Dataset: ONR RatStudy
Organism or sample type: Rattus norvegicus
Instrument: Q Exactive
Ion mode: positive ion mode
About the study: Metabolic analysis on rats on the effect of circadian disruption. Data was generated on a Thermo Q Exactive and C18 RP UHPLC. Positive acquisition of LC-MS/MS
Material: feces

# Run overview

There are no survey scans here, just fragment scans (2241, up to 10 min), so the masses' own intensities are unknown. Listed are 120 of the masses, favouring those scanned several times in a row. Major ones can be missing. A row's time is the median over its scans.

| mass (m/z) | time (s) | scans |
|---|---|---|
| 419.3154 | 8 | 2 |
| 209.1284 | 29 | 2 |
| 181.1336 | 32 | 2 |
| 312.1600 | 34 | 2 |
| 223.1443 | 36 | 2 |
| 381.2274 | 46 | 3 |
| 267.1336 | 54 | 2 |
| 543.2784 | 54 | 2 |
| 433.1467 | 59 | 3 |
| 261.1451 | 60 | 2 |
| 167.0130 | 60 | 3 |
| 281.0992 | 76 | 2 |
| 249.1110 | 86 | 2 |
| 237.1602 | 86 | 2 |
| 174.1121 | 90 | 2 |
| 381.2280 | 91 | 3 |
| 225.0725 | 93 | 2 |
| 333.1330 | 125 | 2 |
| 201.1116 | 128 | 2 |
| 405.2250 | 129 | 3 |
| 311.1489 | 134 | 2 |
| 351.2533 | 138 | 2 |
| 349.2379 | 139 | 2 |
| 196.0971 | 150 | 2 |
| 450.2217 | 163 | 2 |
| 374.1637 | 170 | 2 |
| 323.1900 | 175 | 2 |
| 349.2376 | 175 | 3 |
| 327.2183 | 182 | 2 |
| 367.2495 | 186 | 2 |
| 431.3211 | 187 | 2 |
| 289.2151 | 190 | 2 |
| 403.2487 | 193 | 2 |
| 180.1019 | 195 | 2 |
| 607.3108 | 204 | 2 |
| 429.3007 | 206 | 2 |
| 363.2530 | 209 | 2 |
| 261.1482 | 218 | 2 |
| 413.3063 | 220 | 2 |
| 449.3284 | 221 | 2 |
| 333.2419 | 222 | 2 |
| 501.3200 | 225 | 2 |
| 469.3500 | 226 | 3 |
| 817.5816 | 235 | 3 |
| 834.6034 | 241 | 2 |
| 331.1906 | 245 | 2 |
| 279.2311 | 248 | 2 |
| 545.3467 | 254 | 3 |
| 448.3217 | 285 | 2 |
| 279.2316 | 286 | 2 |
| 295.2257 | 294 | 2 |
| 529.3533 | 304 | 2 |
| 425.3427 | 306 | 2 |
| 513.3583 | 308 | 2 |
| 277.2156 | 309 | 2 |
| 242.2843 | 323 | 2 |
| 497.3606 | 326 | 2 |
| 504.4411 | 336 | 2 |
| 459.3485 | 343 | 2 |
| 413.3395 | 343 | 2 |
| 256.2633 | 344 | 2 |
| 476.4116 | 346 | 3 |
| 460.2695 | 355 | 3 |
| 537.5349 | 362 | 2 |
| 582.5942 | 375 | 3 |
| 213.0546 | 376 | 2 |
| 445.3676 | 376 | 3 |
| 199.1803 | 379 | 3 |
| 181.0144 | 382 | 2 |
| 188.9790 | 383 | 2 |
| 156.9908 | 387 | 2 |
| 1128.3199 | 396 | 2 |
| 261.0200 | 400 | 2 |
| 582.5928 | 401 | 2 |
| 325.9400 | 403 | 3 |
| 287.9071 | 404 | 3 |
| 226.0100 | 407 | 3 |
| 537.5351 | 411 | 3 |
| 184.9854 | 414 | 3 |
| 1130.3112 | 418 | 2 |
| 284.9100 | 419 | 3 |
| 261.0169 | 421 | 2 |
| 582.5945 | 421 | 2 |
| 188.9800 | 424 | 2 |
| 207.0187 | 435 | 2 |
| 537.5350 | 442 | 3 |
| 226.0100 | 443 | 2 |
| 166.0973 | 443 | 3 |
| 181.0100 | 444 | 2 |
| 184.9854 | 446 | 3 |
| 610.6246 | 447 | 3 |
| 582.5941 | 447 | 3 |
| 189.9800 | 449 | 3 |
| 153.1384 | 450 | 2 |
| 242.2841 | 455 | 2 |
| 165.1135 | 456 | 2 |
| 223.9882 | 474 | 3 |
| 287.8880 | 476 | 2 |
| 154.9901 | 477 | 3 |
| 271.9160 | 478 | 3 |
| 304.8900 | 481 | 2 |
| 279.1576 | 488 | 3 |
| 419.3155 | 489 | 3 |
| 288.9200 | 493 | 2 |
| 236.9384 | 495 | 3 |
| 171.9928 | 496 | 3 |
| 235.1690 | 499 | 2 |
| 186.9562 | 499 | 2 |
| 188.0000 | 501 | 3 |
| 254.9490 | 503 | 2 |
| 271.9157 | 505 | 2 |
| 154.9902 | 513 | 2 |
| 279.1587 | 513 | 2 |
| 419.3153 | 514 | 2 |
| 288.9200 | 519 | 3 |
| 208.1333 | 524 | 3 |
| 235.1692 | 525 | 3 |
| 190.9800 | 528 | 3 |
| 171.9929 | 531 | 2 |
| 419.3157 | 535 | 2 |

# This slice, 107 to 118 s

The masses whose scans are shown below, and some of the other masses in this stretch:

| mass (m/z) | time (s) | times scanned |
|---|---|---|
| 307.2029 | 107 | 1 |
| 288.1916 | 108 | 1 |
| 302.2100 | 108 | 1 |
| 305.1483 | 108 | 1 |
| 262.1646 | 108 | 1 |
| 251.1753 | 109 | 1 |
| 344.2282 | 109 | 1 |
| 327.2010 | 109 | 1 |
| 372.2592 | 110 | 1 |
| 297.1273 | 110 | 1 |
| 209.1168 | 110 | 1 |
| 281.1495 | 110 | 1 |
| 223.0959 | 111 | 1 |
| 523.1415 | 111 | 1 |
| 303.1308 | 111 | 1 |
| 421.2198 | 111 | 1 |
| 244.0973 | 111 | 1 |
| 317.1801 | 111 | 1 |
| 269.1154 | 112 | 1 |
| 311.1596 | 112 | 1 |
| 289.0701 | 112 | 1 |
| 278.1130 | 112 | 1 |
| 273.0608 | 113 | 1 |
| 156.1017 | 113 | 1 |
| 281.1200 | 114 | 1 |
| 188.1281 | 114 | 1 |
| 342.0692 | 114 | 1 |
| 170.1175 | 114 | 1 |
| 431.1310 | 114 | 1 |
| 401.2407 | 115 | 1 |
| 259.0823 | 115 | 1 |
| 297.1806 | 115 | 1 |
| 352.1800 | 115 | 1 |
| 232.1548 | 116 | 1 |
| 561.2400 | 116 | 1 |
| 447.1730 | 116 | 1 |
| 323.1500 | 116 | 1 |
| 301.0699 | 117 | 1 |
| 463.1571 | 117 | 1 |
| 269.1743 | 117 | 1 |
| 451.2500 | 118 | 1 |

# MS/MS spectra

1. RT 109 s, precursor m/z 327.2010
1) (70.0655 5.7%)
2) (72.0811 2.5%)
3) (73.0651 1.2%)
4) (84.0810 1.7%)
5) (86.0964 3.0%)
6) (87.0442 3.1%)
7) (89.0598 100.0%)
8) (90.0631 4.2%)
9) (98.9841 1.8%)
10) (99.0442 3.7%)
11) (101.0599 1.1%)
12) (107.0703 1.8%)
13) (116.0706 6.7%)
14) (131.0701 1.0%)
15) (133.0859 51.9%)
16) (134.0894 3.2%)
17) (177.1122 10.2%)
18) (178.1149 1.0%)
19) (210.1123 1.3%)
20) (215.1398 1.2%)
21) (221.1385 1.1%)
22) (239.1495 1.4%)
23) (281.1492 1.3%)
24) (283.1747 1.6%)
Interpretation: heptaethylene glycol, OCCOCCOCCOCCOCCOCCOCCO; C14H30O8, [M+H]+. No standard was run. Confidence 0.94. Class: Organooxygen compounds.
Chance of each structure for C14H30O8 [M+H]+: heptaethylene glycol, OCCOCCOCCOCCOCCOCCOCCO: 94%; other: 6%
Assigned peaks: 177.1122 = C8H17O4+ from *CCOCCOCCOCCO; 133.0859 = C6H13O3+ from *CCOCCOCCO; 89.0598 = C4H9O2+ from *CCOCCO

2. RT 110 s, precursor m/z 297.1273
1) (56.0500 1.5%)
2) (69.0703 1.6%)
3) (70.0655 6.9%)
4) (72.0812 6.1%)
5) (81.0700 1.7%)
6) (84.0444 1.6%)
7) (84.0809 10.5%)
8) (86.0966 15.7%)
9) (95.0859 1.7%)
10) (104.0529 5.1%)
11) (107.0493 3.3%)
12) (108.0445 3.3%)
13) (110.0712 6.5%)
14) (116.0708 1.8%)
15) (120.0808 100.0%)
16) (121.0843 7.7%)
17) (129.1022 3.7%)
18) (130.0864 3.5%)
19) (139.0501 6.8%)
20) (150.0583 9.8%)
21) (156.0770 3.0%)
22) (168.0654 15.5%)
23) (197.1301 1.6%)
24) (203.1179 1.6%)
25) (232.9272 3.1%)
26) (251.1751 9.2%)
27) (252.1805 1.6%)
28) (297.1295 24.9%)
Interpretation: [M+H]+ of C14H20N2O3S. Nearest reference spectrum H-Phe-Met-OH, c1ccccc1CC(N)C(=O)NC(CCSC)C(=O)O; the fit is partial, so an isomer is as likely. Compound class: Organic acids and derivatives / Carboxylic acids and derivatives.
Assigned peaks: 297.1295 = precursor; 203.1179 = C12H15N2O+ (loss of C2H6O2S); 150.0583 = C5H12NO2S+; 130.0864 = C6H12NO2+; 120.0808 = C8H10N+; 104.0529 = C4H10NS+; 86.0966 = C5H12N+; 84.0809 = C5H10N+; 72.0812 = C4H10N+; 70.0655 = C4H8N+; 56.0500 = C3H6N+

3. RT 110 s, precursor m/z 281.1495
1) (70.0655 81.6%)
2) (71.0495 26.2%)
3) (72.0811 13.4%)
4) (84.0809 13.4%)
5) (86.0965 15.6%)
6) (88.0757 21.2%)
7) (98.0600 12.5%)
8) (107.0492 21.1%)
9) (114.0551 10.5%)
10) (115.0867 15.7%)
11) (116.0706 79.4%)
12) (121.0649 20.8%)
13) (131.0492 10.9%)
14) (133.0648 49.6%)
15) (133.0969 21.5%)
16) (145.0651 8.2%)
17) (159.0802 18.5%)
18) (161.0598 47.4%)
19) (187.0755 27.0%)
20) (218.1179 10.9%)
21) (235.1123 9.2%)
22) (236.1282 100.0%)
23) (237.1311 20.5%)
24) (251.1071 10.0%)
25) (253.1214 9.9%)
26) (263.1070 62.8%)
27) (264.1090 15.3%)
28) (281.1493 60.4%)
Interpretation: Ion C14H21N2O4+, likely [M+H]+ of C14H20N2O4; structure open. Confidence 0.72. Class: Carboxylic acids and derivatives.
Assigned peaks: 281.1493 = precursor; 236.1282 = C13H18NO3+ (loss of CH3NO); 218.1179 = C13H16NO2+ (loss of CH5NO2); 187.0755 = C12H11O2+; 161.0598 = C10H9O2+; 159.0802 = C11H11O+; 145.0651 = C10H9O+; 133.0969 = C5H13N2O2+; 133.0648 = C9H9O+; 131.0492 = C9H7O+; 121.0649 = C8H9O+; 116.0706 = C5H10NO2+; 115.0867 = C5H11N2O+; 114.0551 = C5H8NO2+; 107.0492 = C7H7O+; 98.0600 = C5H8NO+; 88.0757 = C4H10NO+; 86.0965 = C5H12N+; 84.0809 = C5H10N+; 72.0811 = C4H10N+; 71.0495 = C4H7O+; 70.0655 = C4H8N+

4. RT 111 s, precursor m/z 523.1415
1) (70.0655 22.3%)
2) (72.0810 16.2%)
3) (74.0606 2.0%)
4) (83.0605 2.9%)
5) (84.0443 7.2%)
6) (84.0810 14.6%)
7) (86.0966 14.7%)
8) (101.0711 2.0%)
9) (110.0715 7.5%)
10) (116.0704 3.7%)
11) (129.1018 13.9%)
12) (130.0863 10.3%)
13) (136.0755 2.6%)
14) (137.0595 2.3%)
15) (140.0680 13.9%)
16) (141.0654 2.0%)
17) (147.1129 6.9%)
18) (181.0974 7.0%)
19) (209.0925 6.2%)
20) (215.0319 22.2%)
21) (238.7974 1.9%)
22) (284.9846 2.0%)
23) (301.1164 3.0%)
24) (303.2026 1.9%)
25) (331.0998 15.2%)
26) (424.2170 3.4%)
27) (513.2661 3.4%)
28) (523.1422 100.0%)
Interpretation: Small ions: 141.0654 C6H9N2O2+, 116.0704 C5H10NO2+, 101.0711 C4H9N2O+, 86.0966 C5H12N+, 84.0810 C5H10N+, 84.0443 C4H6NO+, 83.0605 C4H7N2+, 74.0606 C3H8NO+, 72.0810 C4H10N+, 70.0655 C4H8N+.

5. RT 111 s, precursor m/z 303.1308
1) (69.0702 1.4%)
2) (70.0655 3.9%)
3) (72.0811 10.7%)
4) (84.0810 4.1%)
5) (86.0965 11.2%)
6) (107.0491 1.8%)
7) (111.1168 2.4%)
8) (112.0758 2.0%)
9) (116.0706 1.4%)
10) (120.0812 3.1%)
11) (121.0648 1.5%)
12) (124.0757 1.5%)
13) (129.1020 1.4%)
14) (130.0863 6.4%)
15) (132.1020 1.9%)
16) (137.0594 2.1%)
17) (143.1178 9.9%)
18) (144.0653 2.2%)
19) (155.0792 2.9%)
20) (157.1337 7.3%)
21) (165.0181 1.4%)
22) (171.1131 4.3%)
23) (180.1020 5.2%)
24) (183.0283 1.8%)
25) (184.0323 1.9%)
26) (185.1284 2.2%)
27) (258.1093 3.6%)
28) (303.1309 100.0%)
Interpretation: Comes out with scan 3, and the two masses fit one molecule, C14H20N2O4, as [M+H]+ there and [M+Na]+ here. From this scan alone: Mass differences fit CH3NO to 258.1093. Small ions: 144.0653 C6H10NO3+, 120.0812 C8H10N+, 116.0706 C5H10NO2+, 111.1168 C8H15+, 86.0965 C5H12N+, 84.0810 C5H10N+, 72.0811 C4H10N+, 70.0655 C4H8N+, 69.0702 C5H9+.

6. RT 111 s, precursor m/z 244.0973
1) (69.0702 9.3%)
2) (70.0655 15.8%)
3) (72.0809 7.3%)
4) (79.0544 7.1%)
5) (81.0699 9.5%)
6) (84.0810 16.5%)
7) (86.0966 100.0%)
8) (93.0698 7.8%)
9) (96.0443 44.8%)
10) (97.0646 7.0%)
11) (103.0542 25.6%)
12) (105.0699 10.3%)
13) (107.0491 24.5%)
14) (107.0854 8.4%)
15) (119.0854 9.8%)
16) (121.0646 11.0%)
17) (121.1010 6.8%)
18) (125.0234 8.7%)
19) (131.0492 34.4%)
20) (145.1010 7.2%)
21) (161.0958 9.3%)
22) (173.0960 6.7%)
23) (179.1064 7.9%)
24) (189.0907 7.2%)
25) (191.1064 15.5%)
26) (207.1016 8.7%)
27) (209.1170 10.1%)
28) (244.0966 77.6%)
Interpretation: Tentative composition C14H14NO3+. Confidence 0.86.
Assigned peaks: 244.0966 = precursor; 189.0907 = C12H13O2+ (loss of C2HNO); 173.0960 = C12H13O+ (loss of C2HNO2); 161.0958 = C11H13O+ (loss of C3HNO2); 145.1010 = C11H13+ (loss of C3HNO3); 131.0492 = C9H7O+; 125.0234 = C6H5O3+; 121.0646 = C8H9O+; 119.0854 = C9H11+; 107.0854 = C8H11+; 107.0491 = C7H7O+; 105.0699 = C8H9+; 103.0542 = C8H7+; 97.0646 = C6H9O+; 96.0443 = C5H6NO+; 93.0698 = C7H9+; 81.0699 = C6H9+; 79.0544 = C6H7+; 70.0655 = C4H8N+; 69.0702 = C5H9+

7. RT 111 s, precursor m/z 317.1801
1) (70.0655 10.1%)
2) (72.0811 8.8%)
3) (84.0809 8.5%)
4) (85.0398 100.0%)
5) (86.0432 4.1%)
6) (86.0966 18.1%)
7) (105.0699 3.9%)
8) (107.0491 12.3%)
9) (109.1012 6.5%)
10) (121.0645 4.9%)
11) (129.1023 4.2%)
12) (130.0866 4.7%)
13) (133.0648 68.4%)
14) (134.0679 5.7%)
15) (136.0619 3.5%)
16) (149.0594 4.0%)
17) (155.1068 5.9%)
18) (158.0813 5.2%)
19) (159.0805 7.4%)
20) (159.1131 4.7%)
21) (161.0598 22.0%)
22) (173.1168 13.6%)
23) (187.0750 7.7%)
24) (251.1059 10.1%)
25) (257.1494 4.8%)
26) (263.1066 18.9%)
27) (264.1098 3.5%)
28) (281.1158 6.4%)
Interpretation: Small ions: 155.1068 C9H15O2+, 109.1012 C8H13+, 86.0966 C5H12N+, 85.0398 C3H5N2O+, 84.0809 C5H10N+, 72.0811 C4H10N+, 70.0655 C4H8N+.

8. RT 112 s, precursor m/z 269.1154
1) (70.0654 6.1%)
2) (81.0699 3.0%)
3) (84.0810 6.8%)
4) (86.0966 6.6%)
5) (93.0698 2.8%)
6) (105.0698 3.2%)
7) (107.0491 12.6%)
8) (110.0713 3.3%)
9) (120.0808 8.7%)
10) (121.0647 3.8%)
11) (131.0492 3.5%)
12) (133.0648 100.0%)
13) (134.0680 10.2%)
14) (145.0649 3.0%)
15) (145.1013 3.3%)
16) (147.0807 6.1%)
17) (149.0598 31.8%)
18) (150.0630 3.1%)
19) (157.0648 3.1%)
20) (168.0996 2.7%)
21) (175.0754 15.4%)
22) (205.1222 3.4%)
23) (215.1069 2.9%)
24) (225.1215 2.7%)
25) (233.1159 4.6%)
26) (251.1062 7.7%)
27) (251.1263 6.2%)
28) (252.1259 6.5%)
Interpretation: Ion formula C17H17O3+; adduct and structure open. Confidence 1.00.
Assigned peaks: 251.1062 = C17H15O2+ (loss of H2O); 175.0754 = C11H11O2+ (loss of C6H6O); 149.0598 = C9H9O2+; 147.0807 = C10H11O+; 133.0648 = C9H9O+; 107.0491 = C7H7O+

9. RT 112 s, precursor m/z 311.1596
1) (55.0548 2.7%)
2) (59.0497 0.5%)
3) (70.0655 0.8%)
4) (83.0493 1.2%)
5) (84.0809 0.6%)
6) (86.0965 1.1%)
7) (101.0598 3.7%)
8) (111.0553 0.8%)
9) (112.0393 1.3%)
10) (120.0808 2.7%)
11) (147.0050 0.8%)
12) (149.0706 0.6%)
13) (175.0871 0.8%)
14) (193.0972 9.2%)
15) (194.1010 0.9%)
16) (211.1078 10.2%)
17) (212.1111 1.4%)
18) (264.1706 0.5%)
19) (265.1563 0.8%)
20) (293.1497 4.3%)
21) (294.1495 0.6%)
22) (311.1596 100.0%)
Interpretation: Tentative composition C15H23N2O5+. Confidence 0.68.
Assigned peaks: 311.1596 = precursor; 293.1497 = C15H21N2O4+ (loss of H2O); 265.1563 = C14H21N2O3+ (loss of CH2O2); 211.1078 = C10H15N2O3+; 193.0972 = C10H13N2O2+; 175.0871 = C10H11N2O+; 149.0706 = C8H9N2O+; 120.0808 = C8H10N+; 112.0393 = C5H6NO2+; 111.0553 = C5H7N2O+; 101.0598 = C5H9O2+; 86.0965 = C5H12N+; 84.0809 = C5H10N+; 83.0493 = C5H7O+; 70.0655 = C4H8N+; 59.0497 = C3H7O+; 55.0548 = C4H7+

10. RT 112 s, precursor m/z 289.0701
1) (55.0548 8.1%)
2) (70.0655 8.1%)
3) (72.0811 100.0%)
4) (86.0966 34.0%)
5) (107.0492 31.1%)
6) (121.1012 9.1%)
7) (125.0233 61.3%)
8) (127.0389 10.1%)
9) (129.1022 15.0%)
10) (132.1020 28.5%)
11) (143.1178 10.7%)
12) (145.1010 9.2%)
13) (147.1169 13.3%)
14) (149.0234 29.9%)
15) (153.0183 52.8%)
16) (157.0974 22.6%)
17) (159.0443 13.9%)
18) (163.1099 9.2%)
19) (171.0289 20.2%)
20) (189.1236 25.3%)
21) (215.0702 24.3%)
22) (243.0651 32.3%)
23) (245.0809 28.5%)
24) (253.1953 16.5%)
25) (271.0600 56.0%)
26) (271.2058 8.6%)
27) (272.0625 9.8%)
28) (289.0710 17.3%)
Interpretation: Mass differences fit H2O to 271.0600, CO2 to 245.0809, CH2O2 to 243.0651, C2H2O3 to 215.0702. Small ions: 86.0966 C5H12N+, 72.0811 C4H10N+, 70.0655 C4H8N+, 55.0548 C4H7+.

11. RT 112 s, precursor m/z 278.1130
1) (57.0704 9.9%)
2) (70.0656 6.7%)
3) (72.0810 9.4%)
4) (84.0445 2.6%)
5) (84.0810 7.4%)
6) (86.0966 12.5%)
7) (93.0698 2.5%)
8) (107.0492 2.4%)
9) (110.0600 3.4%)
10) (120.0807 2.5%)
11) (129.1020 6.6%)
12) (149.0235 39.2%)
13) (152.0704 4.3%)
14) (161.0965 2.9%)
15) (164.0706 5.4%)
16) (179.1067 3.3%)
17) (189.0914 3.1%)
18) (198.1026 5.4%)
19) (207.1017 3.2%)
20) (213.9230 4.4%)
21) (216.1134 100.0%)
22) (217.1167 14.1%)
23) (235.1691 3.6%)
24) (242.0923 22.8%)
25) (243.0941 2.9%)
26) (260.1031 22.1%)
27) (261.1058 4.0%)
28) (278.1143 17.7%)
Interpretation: Ion C13H16N3O4+, likely [M+H]+ of C13H15N3O4; structure open. Confidence 0.85.
Assigned peaks: 278.1143 = precursor; 260.1031 = C13H14N3O3+ (loss of H2O); 242.0923 = C13H12N3O2+ (loss of 2 H2O); 216.1134 = C12H14N3O+ (loss of CH2O3); 198.1026 = C12H12N3+ (loss of CH4O4); 164.0706 = C9H10NO2+; 152.0704 = C8H10NO2+; 149.0235 = C8H5O3+; 86.0966 = C5H12N+; 84.0810 = C5H10N+; 72.0810 = C4H10N+; 70.0656 = C4H8N+; 57.0704 = C4H9+

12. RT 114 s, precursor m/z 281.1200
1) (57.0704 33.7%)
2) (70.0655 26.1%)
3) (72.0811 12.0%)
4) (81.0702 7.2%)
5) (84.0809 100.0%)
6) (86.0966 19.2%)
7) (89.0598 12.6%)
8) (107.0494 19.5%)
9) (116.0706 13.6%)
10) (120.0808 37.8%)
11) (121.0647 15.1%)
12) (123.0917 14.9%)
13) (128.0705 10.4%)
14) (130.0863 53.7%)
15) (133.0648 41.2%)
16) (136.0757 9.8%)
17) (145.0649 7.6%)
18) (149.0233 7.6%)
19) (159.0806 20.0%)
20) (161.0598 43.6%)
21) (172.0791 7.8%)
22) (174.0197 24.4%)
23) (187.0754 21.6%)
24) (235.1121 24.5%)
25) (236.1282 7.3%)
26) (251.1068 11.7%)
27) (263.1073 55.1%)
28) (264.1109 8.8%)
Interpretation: Small ions: 107.0494 C7H7O+, 89.0598 C4H9O2+, 81.0702 C6H9+, 72.0811 C4H10N+, 70.0655 C4H8N+, 57.0704 C4H9+.

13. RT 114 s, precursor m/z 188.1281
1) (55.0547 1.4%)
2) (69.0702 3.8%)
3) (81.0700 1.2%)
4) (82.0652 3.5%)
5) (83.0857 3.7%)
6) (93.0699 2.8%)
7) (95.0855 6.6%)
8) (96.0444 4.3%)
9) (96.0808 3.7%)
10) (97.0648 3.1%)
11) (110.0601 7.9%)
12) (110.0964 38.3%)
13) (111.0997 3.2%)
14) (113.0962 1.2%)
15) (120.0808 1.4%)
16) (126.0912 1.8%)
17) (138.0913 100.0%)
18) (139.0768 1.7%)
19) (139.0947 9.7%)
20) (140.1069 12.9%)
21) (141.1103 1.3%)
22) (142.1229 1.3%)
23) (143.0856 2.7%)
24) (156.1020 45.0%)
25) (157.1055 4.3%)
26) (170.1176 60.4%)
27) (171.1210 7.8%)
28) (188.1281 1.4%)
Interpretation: Ion C9H18NO3+, likely [M+H]+ of C9H17NO3; structure open. Confidence 0.99.
Assigned peaks: 188.1281 = precursor; 170.1176 = C9H16NO2+ (loss of H2O); 156.1020 = C8H14NO2+ (loss of CH4O); 140.1069 = C8H14NO+ (loss of CH4O2); 138.0913 = C8H12NO+; 110.0964 = C7H12N+ (loss of C2H6O3); 110.0601 = C6H8NO+; 96.0444 = C5H6NO+; 95.0855 = C7H11+ (loss of C2H7NO3)

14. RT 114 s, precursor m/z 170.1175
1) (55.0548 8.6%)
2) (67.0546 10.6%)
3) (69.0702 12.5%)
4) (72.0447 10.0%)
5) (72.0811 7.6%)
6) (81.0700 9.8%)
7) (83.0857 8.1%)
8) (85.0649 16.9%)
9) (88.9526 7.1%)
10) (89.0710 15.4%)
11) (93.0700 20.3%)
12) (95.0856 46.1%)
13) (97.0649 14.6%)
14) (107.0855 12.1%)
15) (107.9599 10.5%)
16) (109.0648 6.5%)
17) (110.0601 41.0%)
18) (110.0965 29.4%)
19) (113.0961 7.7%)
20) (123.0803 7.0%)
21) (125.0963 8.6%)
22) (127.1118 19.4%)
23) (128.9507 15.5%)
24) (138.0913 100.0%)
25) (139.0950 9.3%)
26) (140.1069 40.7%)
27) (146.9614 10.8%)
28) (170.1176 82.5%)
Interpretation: Elutes with scan 13, and together they fit one molecule, C9H17NO3, as [M+H]+ there and [M+H-H2O]+ here. So this ion is probably C9H16NO2+.
Assigned peaks: 170.1176 = precursor; 140.1069 = C8H14NO+ (loss of CH2O); 138.0913 = C8H12NO+ (loss of CH4O); 127.1118 = C8H15O+ (loss of HNCO); 125.0963 = C8H13O+ (loss of CH3NO); 123.0803 = C8H11O+ (loss of CH5NO); 113.0961 = C7H13O+ (loss of C2H3NO); 110.0965 = C7H12N+ (loss of C2H4O2); 110.0601 = C6H8NO+ (loss of C3H8O); 109.0648 = C7H9O+ (loss of C2H7NO); 107.0855 = C8H11+ (loss of CH5NO2); 97.0649 = C6H9O+ (loss of C3H7NO); 95.0856 = C7H11+ (loss of C2H5NO2); 93.0700 = C7H9+ (loss of C2H7NO2); 85.0649 = C5H9O+ (loss of C4H7NO); 83.0857 = C6H11+ (loss of C3H5NO2); 81.0700 = C6H9+ (loss of C3H7NO2); 72.0811 = C4H10N+ (loss of C5H6O2); 72.0447 = C3H6NO+ (loss of C6H10O); 69.0702 = C5H9+; 67.0546 = C5H7+; 55.0548 = C4H7+

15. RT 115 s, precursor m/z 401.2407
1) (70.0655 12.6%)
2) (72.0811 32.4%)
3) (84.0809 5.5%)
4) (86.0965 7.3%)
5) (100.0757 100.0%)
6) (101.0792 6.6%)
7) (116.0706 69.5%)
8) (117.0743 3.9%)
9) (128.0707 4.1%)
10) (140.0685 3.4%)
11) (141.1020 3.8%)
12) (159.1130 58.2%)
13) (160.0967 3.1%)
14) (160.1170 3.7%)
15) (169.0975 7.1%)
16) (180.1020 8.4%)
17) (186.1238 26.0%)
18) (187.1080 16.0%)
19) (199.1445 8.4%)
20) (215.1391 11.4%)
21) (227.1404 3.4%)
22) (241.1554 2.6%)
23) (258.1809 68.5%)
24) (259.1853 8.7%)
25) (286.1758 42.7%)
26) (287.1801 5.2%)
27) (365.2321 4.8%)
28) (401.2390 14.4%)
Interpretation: Ion C18H33N4O6+, likely [M+H]+ of C18H32N4O6; structure open. Confidence 0.97. Class: Carboxylic acids and derivatives.
Assigned peaks: 401.2390 = precursor; 286.1758 = C13H24N3O4+; 258.1809 = C12H24N3O3+; 215.1391 = C10H19N2O3+; 199.1445 = C10H19N2O2+; 187.1080 = C8H15N2O3+; 186.1238 = C8H16N3O2+; 180.1020 = C10H14NO2+; 169.0975 = C8H13N2O2+; 159.1130 = C7H15N2O2+; 128.0707 = C6H10NO2+; 116.0706 = C5H10NO2+; 100.0757 = C5H10NO+; 86.0965 = C5H12N+; 84.0809 = C5H10N+; 72.0811 = C4H10N+; 70.0655 = C4H8N+

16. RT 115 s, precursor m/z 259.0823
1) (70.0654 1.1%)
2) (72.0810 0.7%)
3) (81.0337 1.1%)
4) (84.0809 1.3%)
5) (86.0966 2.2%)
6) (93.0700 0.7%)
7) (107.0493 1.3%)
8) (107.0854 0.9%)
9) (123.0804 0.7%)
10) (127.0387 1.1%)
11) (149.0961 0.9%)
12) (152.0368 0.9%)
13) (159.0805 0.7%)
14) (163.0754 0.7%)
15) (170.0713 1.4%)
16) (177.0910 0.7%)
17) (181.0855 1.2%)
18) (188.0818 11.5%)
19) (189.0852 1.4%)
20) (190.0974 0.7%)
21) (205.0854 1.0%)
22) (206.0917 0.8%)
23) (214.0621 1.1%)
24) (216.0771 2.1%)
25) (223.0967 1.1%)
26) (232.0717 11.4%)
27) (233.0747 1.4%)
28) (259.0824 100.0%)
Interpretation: Ion C12H11N4O3+, likely [M+H]+ of C12H10N4O3; structure open. Confidence 0.97. Class: Pteridines and derivatives.
Chance of each structure for C12H10N4O3 [M+H]+: 11-hydroxylumichrome, Cc1cc2nc3[nH]c(=O)[nH]c(=O)c3nc2cc1CO: 11%; Cc1cc2[nH]c3nc(=O)[nH]c(=O)c-3nc2c(O)c1C (in silico): 6%; 9-hydroxy-7,8-dimethyl-1H-benzo[g]pteridine-2,4-dione, Cc1cc2nc3c(=O)[nH]c(=O)nc-3[nH]c2c(O)c1C (in silico): 3%; other: 80%
Assigned peaks: 259.0824 = precursor; 232.0717 = C11H10N3O3+ (loss of HCN); 216.0771 = C11H10N3O2+ (loss of HNCO); 214.0621 = C11H8N3O2+ (loss of CH3NO); 188.0818 = C10H10N3O+ (loss of C2HNO2); 170.0713 = C10H8N3+ (loss of C2H3NO3); 163.0754 = C10H11O2+ (loss of C2N4O); 127.0387 = C6H7O3+; 107.0493 = C7H7O+; 81.0337 = C5H5O+

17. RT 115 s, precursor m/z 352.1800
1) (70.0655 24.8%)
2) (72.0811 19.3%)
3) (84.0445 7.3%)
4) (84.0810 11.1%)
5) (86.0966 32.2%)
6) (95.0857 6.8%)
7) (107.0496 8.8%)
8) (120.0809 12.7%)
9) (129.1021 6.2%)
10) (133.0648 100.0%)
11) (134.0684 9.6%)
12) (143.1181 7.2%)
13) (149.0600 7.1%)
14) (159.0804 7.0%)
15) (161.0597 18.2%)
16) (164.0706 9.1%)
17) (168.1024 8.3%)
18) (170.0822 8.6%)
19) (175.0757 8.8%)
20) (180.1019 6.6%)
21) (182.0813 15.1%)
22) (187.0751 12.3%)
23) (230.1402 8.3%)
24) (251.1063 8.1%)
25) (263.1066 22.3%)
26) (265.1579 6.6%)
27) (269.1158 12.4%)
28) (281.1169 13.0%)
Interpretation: Small ions: 143.1181 C7H15N2O+, 120.0809 C8H10N+, 107.0496 C7H7O+, 95.0857 C7H11+, 86.0966 C5H12N+, 84.0810 C5H10N+, 84.0445 C4H6NO+, 72.0811 C4H10N+, 70.0655 C4H8N+.

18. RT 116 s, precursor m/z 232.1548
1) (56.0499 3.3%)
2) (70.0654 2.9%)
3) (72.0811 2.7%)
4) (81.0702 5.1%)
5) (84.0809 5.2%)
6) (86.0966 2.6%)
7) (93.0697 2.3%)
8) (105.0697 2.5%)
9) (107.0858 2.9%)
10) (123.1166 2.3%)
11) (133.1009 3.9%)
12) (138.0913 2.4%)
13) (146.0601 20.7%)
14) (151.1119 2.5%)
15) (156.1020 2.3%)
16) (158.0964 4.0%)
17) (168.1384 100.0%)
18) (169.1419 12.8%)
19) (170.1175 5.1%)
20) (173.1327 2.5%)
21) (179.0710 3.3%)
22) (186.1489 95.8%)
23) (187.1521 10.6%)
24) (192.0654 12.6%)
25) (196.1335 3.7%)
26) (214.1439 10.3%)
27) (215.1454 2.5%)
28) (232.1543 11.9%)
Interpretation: Ion formula C11H22NO4+; adduct and structure open. Confidence 1.00. Class: Carboxylic acids and derivatives.
Assigned peaks: 232.1543 = precursor; 214.1439 = C11H20NO3+ (loss of H2O); 186.1489 = C10H20NO2+ (loss of CH2O2); 170.1175 = C9H16NO2+ (loss of C2H6O2); 168.1384 = C10H18NO+ (loss of CH2O2 + H2O); 84.0809 = C5H10N+; 81.0702 = C6H9+

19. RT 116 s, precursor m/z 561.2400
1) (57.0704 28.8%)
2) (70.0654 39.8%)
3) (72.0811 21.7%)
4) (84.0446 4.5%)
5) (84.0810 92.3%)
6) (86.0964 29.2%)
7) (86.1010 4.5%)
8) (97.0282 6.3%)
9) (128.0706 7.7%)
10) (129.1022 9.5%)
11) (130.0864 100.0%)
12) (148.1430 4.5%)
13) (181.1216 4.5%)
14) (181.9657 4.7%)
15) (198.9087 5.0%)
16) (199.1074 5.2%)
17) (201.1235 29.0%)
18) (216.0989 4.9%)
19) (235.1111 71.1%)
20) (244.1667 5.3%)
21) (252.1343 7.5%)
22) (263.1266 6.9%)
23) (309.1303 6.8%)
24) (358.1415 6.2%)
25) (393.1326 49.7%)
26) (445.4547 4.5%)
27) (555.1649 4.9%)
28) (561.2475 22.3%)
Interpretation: Best formula C32H33FN2O6 as [M+H]+; not identified further.
Assigned peaks: 393.1326 = C23H21O6+; 309.1303 = C20H18FO2+; 263.1266 = C15H19O4+; 235.1111 = C17H15O+; 201.1235 = C9H17N2O3+; 199.1074 = C9H15N2O3+; 181.1216 = C11H17O2+; 130.0864 = C6H12NO2+; 129.1022 = C6H13N2O+; 128.0706 = C6H10NO2+; 97.0282 = C5H5O2+; 86.0964 = C5H12N+; 84.0810 = C5H10N+; 84.0446 = C4H6NO+; 72.0811 = C4H10N+; 70.0654 = C4H8N+; 57.0704 = C4H9+

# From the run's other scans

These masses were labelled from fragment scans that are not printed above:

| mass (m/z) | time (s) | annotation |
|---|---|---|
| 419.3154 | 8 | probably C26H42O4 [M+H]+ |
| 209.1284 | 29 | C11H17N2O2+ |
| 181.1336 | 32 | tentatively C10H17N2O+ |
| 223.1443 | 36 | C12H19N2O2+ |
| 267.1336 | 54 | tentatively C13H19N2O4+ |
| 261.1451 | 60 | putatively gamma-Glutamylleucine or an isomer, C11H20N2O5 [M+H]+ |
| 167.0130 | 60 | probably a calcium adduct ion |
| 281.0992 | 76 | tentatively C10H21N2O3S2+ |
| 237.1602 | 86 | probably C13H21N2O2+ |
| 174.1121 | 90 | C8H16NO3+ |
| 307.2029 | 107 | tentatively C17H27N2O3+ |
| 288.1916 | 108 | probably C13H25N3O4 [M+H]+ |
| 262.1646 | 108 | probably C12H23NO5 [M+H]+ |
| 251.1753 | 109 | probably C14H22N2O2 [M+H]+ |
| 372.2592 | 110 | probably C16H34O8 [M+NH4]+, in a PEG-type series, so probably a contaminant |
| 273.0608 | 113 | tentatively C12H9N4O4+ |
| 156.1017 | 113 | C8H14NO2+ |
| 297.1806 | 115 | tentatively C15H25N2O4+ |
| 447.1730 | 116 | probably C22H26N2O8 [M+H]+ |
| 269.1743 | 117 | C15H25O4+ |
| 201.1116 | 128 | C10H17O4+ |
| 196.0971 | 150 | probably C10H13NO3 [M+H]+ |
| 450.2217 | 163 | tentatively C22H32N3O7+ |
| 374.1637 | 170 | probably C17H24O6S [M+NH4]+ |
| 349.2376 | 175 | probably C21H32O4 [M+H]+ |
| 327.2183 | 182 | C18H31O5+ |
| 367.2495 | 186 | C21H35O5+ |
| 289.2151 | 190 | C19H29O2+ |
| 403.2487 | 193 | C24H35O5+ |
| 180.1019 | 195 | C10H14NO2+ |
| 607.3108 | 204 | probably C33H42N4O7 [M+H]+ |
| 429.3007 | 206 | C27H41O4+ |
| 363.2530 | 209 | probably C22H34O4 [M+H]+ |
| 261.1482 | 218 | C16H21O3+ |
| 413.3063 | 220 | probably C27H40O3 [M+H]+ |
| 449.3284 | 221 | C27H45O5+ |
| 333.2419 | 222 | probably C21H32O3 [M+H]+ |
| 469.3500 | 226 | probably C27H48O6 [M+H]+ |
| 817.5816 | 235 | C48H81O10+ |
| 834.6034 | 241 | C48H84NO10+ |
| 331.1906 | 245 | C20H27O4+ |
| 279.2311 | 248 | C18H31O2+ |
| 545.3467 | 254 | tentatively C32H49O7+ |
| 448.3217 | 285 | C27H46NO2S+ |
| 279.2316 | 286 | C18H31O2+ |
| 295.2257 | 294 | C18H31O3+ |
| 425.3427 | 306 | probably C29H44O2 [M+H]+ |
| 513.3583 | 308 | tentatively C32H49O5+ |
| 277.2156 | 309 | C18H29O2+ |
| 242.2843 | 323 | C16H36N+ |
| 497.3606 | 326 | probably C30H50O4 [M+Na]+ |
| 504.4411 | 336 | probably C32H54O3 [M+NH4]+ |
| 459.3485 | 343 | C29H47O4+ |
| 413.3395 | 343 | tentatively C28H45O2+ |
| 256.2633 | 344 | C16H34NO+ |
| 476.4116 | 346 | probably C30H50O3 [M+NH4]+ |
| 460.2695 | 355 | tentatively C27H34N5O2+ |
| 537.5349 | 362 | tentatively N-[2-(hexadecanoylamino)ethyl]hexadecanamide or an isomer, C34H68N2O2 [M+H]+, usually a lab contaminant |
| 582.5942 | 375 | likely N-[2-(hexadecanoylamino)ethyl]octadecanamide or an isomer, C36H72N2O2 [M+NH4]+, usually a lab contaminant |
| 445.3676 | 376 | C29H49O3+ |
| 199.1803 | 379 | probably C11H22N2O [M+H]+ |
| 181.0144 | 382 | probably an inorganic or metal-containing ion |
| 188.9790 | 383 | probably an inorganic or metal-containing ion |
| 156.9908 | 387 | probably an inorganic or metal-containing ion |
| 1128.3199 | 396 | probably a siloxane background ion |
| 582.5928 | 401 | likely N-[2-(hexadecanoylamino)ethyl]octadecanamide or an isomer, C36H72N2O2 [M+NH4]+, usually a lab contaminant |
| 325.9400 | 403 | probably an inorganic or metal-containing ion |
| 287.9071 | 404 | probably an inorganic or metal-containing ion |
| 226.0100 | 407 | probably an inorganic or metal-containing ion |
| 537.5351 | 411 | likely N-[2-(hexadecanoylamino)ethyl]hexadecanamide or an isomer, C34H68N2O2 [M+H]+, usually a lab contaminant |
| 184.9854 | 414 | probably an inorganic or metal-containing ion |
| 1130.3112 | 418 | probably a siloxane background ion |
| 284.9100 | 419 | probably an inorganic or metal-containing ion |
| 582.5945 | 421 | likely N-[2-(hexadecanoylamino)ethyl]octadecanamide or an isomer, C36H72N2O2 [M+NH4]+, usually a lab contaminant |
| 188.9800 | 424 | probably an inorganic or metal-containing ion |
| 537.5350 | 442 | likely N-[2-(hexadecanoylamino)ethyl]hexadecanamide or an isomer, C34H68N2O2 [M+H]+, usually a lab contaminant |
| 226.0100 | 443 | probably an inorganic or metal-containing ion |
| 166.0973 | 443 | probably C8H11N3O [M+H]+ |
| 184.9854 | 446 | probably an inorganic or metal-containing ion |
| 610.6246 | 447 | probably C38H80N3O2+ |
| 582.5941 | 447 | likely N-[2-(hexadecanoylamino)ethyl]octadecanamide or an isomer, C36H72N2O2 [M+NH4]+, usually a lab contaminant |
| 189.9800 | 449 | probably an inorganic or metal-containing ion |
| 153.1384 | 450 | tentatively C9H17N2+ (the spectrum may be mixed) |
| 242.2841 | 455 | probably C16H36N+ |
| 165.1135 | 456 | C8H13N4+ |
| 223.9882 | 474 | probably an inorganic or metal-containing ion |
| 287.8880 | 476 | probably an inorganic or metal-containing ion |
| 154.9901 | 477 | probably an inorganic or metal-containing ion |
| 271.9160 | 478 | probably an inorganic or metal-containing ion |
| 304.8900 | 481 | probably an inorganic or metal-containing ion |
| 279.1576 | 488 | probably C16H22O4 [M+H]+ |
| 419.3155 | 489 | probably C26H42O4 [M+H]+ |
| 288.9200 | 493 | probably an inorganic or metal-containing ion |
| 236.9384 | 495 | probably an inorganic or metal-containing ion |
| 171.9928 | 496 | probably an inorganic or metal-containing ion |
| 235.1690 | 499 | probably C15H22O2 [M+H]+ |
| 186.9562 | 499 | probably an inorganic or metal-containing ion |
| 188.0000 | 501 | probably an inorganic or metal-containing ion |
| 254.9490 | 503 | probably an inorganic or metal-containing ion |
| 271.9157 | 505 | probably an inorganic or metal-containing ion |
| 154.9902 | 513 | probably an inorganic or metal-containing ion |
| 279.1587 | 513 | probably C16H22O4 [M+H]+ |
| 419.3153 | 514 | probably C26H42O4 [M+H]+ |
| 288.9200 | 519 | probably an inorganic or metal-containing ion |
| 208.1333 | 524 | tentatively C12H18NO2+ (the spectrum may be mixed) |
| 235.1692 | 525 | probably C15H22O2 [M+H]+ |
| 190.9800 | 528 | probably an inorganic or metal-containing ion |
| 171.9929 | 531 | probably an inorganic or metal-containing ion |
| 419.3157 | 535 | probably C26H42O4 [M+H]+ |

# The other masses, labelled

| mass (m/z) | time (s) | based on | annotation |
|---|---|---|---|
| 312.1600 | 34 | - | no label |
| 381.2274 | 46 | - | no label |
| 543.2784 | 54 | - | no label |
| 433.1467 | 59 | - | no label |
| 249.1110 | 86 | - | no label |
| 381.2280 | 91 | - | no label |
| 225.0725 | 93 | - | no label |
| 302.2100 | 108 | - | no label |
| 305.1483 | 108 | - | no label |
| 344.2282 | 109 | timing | probably [M+NH4]+ of the molecule that gives 327.2010 (heptaethylene glycol), usually a lab contaminant |
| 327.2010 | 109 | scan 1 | heptaethylene glycol, C14H30O8 [M+H]+, usually a lab contaminant |
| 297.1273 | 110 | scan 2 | tentatively H-Phe-Met-OH or an isomer, C14H20N2O3S [M+H]+ |
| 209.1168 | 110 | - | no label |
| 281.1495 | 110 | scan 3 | probably C14H20N2O4 [M+H]+ |
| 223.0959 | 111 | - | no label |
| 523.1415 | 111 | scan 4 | no label |
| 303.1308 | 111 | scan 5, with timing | probably [M+Na]+ of the molecule that gives 281.1495 (C14H20N2O4) |
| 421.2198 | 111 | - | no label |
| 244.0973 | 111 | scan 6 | tentatively C14H14NO3+ |
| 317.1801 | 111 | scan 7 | no label |
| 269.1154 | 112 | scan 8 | C17H17O3+ |
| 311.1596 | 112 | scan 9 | tentatively C15H23N2O5+ |
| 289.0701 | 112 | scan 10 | no label |
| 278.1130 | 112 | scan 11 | probably C13H15N3O4 [M+H]+ |
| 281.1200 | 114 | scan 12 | no label |
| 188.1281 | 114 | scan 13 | probably C9H17NO3 [M+H]+ |
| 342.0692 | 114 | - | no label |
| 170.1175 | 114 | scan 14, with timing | probably [M+H-H2O]+ of the molecule that gives 188.1281 (C9H17NO3) |
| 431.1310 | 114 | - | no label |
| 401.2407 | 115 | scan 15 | probably C18H32N4O6 [M+H]+ |
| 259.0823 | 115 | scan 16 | probably C12H10N4O3 [M+H]+ |
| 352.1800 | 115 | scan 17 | no label |
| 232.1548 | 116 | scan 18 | C11H22NO4+ |
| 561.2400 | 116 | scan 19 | probably C32H33FN2O6 [M+H]+ |
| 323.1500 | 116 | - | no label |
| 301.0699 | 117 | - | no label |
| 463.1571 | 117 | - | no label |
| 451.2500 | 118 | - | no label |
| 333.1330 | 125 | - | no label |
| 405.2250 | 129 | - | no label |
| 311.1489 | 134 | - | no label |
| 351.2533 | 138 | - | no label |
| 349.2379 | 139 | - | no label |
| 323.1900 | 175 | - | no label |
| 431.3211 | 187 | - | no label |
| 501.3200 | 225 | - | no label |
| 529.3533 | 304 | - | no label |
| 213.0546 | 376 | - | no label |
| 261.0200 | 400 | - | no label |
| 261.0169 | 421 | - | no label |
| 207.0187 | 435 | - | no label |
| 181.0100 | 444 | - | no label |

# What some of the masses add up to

- At 109 s, 2 masses probably come from one molecule, heptaethylene glycol (C14H30O8), usually a lab contaminant: 327.2010 [M+H]+ and 344.2282 [M+NH4]+.
- At 110 s, 2 masses probably come from one molecule, C14H20N2O4: 281.1495 [M+H]+ and 303.1308 [M+Na]+.
- At 114 s, 2 masses probably come from one molecule, C9H17NO3: 188.1281 [M+H]+ and 170.1175 [M+H-H2O]+.